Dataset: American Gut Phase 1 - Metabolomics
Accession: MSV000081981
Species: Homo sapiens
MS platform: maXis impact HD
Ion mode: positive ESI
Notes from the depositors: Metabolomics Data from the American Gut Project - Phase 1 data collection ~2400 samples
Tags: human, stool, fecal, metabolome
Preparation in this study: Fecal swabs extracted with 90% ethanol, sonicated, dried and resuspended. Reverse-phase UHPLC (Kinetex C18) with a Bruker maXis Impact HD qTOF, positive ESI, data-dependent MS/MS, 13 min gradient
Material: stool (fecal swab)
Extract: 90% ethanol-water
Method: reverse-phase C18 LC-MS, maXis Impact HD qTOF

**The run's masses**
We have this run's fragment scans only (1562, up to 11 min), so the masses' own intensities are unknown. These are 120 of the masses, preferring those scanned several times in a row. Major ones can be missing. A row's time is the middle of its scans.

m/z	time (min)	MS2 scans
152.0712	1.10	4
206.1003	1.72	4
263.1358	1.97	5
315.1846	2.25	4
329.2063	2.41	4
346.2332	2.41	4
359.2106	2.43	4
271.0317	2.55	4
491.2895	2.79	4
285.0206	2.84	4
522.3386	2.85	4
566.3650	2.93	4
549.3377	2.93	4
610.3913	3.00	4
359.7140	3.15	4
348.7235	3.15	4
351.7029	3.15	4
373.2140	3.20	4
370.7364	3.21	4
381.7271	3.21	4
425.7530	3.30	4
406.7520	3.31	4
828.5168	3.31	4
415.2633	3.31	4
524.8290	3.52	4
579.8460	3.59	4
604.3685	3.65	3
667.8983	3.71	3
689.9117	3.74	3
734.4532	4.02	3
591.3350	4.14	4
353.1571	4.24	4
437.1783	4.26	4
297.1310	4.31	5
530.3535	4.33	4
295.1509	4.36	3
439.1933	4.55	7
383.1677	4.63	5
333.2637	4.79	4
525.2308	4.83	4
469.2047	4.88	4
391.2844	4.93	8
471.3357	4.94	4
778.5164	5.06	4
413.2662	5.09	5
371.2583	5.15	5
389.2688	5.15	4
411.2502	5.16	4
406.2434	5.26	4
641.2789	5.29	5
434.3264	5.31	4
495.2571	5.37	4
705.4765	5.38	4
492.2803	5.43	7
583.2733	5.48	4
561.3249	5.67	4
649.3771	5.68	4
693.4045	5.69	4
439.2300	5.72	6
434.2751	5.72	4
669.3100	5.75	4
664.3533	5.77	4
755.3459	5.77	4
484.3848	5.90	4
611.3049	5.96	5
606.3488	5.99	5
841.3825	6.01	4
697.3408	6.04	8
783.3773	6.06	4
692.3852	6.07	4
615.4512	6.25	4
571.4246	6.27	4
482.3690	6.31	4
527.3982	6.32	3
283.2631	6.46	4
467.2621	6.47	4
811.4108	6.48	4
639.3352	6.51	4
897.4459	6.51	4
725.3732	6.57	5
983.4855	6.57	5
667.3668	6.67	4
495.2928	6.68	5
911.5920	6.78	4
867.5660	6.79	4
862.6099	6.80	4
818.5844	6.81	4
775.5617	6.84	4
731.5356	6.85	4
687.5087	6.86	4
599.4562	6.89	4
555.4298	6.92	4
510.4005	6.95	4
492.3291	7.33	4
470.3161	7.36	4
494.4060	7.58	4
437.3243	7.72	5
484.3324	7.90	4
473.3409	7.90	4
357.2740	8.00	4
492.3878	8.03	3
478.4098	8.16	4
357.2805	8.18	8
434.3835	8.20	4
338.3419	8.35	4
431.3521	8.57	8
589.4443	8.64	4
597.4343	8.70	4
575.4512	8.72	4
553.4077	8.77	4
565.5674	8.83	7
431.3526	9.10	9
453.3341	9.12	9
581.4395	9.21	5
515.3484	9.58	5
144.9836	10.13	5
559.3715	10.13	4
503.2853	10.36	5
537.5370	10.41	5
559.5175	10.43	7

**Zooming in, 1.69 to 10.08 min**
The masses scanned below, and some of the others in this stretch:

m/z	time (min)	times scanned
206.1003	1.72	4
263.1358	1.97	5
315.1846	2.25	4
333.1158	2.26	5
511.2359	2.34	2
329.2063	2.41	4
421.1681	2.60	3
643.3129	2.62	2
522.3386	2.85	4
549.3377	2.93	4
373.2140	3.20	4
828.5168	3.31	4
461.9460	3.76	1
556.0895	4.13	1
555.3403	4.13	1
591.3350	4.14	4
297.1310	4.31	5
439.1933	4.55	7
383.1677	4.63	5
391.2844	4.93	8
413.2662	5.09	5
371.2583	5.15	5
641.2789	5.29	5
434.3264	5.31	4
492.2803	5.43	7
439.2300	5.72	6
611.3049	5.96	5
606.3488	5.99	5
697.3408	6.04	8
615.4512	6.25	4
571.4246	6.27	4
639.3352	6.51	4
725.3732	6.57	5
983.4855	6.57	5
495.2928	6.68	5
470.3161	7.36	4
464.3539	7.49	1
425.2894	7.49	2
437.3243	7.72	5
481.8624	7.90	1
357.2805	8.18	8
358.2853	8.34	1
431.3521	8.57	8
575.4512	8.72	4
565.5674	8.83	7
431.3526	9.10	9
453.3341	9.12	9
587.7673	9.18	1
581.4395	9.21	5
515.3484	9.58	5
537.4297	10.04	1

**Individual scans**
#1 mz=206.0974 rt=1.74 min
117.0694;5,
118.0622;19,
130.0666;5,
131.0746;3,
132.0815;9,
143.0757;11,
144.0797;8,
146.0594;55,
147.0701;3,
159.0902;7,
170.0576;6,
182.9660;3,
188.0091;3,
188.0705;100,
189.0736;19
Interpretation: By mass alone: 144.0797 C10H10N+.

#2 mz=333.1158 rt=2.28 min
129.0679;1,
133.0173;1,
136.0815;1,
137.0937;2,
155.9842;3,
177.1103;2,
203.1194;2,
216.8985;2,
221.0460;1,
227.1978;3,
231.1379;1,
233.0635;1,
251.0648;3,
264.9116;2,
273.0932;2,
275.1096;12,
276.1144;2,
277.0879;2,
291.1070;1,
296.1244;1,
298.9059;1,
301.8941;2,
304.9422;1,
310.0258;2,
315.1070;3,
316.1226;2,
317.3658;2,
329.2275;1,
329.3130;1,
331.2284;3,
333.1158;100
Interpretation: Ion formula probably C12H22NaO9+.

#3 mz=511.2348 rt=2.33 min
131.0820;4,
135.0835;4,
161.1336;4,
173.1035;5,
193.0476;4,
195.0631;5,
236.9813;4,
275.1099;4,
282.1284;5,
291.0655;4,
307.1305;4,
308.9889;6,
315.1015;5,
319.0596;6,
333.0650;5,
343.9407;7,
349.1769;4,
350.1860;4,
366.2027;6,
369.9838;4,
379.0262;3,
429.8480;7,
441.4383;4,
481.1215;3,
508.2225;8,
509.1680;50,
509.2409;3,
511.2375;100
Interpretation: Ion formula probably C20H40NaO13+. This ion alone may not settle the call.

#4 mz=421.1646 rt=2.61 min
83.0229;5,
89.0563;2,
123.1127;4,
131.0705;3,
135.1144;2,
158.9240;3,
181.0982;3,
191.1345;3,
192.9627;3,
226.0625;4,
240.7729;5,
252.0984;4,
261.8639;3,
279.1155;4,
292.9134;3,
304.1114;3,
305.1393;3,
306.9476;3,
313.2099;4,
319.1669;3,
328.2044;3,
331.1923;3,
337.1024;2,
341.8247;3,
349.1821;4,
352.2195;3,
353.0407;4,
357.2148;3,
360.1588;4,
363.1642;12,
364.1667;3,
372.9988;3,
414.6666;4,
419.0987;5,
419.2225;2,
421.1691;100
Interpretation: By mass alone: 131.0705 C6H11O3+, 83.0229 C3H3N2O+.

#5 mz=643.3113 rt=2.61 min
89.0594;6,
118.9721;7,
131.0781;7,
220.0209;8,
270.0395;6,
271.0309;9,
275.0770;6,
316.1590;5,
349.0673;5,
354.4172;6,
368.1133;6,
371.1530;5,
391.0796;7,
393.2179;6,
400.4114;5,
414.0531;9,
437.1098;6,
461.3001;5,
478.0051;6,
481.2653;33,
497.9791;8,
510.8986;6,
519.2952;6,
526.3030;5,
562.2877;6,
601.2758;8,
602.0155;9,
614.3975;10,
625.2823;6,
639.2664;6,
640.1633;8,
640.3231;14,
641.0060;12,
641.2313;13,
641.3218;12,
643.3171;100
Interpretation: Ion formula probably C26H52NaO16+. A better scan would help confirm this.

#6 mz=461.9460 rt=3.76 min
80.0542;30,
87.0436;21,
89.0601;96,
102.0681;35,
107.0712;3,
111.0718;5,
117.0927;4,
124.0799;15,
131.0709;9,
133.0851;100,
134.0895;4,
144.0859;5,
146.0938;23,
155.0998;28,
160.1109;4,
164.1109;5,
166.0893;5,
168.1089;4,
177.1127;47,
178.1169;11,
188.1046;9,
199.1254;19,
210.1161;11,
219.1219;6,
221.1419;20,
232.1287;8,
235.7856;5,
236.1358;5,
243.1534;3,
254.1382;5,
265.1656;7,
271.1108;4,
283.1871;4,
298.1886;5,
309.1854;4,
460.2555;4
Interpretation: By mass alone: 131.0709 C6H11O3+, 89.0601 C4H9O2+, 87.0436 C4H7O2+.

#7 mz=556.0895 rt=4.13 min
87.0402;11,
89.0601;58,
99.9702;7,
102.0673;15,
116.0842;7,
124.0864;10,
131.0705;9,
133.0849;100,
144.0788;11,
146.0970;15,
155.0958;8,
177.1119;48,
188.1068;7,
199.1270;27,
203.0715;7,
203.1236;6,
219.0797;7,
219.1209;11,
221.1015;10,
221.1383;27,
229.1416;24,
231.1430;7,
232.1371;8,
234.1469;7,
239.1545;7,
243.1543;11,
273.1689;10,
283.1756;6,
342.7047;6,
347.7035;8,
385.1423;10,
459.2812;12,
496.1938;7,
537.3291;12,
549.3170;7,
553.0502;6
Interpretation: By mass alone: 146.0970 C10H12N+, 131.0705 C6H11O3+, 124.0864 C6H10N3+, 89.0601 C4H9O2+.

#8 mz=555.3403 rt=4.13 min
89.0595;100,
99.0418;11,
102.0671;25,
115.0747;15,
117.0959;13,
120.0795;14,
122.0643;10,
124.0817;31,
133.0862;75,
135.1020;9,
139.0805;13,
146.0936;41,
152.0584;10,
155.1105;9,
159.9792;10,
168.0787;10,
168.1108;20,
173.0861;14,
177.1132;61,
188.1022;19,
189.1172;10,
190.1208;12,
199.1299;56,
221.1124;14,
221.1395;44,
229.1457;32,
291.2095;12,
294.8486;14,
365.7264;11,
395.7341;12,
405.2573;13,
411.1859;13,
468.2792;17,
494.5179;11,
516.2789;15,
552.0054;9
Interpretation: By mass alone: 135.1020 C6H15O3+, 89.0595 C4H9O2+.

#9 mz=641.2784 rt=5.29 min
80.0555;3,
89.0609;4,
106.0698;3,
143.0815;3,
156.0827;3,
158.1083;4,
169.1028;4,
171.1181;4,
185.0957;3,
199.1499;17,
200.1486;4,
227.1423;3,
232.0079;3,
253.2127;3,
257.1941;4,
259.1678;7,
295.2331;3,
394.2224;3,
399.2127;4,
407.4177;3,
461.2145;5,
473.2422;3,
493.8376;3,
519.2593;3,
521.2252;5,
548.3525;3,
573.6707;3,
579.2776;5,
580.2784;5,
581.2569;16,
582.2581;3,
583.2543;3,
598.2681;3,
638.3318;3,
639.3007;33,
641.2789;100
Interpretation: Ion formula probably C29H46NaO14+. A better scan would help confirm this.

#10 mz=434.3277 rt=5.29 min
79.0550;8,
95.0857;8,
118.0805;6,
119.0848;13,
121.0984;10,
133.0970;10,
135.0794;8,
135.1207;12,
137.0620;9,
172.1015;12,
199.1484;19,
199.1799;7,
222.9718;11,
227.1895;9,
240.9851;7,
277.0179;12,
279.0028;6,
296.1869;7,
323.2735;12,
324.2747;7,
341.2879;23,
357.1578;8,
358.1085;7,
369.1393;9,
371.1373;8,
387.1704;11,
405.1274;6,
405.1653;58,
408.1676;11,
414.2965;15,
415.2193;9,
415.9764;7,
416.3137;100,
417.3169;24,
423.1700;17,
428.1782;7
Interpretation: Composition C26H44NO4+; not identified further. Some main peaks are unassigned, so the spectrum may be mixed.

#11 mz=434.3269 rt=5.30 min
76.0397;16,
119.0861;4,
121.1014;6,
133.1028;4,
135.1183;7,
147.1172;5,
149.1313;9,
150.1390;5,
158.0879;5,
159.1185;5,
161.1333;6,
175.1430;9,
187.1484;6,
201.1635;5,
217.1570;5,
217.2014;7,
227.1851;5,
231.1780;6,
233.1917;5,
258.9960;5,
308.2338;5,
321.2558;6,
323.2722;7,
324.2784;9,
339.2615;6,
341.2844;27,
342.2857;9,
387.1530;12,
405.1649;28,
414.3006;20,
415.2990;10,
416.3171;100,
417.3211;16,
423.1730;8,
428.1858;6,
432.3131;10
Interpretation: [M+H]+ of C26H43NO4; probably Glycolithocholic acid, CC(CCC(=O)NCC(=O)O)C1CCC2C3CCC4CC(O)CCC4(C)C3CCC12C or a near isomer. A better scan would help confirm this.
Candidates for C26H43NO4 [M+H]+, with the chance of each:
Glycolithocholic acid, CC(CCC(=O)NCC(=O)O)C1CCC2C3CCC4CC(O)CCC4(C)C3CCC12C, p=23%
CC(CCC(=O)NCC(=O)O)C1CCC2C3CCC4CCCCC4(C)C3CC(O)C12C (in silico), p=3%
none of these, p=74%
Assigned peaks:
76.0397 C2H6NO2+
121.1014 C9H13+
147.1172 C11H15+
149.1313 C11H17+
187.1484 C14H19+
201.1635 C15H21+
217.1570 C15H21O+
321.2558 C24H33+
323.2722 C24H35+
341.2844 C24H37O+ (C2H7NO3 lost)
416.3171 C26H42NO3+ (H2O lost)

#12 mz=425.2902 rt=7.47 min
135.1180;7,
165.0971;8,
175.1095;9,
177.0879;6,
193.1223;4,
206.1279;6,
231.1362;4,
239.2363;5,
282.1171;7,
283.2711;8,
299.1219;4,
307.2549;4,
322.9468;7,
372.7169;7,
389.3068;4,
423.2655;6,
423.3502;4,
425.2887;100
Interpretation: Ion formula probably C22H42NaO6+. A better scan would help confirm this.

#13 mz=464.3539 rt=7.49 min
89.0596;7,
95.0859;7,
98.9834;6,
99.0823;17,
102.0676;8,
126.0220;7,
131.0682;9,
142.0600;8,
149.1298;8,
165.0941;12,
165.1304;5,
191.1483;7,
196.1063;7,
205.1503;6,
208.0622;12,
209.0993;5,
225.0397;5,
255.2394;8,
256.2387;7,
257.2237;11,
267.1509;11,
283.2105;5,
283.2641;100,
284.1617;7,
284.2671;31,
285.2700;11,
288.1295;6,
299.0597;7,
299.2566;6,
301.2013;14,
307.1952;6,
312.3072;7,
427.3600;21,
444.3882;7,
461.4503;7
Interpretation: By mass alone: 142.0600 C5H8N3O2+, 95.0859 C7H11+, 89.0596 C4H9O2+.

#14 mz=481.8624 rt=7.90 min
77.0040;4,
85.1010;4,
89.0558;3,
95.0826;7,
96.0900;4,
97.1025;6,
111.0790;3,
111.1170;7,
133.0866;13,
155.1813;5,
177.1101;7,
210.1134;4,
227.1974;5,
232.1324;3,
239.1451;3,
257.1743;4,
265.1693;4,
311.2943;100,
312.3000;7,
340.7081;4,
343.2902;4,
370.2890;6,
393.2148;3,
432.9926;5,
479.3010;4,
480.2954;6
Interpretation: By mass alone: 111.1170 C8H15+.

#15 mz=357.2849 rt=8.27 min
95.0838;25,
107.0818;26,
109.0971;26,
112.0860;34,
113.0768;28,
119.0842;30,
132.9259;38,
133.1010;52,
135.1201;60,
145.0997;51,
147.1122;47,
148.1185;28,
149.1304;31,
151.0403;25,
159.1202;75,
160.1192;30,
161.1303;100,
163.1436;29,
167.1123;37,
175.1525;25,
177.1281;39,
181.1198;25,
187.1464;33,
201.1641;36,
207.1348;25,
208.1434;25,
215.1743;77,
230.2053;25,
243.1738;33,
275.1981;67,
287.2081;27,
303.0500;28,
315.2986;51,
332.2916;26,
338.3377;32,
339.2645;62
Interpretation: By mass alone: 163.1436 C7H19N2O2+, 147.1122 C6H15N2O2+, 112.0860 C5H10N3+.

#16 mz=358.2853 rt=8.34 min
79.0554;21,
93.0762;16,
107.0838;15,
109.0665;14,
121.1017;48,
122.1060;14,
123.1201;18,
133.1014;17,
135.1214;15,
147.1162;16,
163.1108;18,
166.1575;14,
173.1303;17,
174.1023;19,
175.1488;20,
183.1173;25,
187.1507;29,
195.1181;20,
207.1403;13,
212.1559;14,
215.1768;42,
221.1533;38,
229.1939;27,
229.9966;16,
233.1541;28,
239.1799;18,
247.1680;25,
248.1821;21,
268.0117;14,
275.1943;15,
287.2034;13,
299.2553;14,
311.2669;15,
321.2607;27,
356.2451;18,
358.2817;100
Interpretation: By mass alone: 147.1162 C11H15+, 121.1017 C9H13+.

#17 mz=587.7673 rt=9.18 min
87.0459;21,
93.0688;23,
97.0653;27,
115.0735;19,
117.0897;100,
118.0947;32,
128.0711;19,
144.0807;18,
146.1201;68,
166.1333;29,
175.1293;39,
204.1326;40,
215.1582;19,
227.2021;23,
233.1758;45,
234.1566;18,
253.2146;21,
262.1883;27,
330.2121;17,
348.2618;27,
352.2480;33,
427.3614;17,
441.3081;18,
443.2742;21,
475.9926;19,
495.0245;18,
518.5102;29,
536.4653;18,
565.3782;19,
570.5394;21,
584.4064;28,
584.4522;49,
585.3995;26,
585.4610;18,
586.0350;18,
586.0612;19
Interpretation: By mass alone: 166.1333 C9H16N3+, 144.0807 C10H10N+, 128.0711 C6H10NO2+, 97.0653 C6H9O+, 93.0688 C7H9+.

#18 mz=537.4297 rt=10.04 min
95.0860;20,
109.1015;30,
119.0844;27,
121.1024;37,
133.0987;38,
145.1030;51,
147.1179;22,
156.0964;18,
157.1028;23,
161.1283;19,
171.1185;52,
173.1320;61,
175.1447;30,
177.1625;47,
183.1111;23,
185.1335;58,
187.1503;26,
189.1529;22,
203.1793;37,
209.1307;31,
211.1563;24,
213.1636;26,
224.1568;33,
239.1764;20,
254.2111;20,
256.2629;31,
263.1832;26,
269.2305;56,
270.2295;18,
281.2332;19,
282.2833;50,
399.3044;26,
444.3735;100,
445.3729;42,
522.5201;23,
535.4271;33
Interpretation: Ion formula probably C36H57O3+.

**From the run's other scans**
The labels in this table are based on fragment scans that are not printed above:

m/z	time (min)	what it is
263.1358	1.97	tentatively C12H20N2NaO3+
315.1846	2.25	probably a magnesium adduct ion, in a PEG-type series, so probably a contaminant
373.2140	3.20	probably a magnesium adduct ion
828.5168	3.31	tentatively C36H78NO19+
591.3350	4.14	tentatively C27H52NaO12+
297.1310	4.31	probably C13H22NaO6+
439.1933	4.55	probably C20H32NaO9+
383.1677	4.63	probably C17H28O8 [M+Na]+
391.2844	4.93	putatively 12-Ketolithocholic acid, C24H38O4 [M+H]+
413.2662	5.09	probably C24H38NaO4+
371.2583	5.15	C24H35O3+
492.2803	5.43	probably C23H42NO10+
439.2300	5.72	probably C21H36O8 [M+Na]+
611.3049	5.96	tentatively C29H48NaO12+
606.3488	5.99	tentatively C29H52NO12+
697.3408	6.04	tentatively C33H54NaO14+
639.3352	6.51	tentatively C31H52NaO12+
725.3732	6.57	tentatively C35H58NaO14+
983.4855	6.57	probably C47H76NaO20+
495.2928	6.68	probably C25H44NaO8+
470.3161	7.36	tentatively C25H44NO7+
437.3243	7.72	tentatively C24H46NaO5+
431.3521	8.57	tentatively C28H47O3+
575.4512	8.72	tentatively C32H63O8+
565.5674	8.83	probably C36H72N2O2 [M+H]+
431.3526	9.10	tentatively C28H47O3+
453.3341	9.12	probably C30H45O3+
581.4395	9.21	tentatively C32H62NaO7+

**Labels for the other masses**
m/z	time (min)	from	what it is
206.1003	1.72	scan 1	unknown
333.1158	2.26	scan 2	tentatively C12H22NaO9+
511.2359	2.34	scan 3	tentatively C20H40NaO13+
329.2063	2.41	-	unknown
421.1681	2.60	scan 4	unknown
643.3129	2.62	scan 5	tentatively C26H52NaO16+
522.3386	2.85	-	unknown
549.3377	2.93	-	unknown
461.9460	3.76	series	likely an ethoxylated polymer, one of a series 44.026 Da apart in neutral mass
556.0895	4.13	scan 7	unknown
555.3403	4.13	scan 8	unknown
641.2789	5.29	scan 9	tentatively C29H46NaO14+
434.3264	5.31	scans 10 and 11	likely Glycolithocholic acid or an isomer, C26H43NO4 [M+H]+
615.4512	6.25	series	likely an ethoxylated polymer, one of a series 44.026 Da apart in neutral mass
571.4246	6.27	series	likely an ethoxylated polymer, one of a series 44.026 Da apart in neutral mass
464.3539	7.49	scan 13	unknown
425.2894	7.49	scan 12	tentatively C22H42NaO6+
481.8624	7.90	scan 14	unknown
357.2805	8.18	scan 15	unknown
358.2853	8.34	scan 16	unknown
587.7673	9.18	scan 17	unknown
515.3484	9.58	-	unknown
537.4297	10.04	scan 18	tentatively C36H57O3+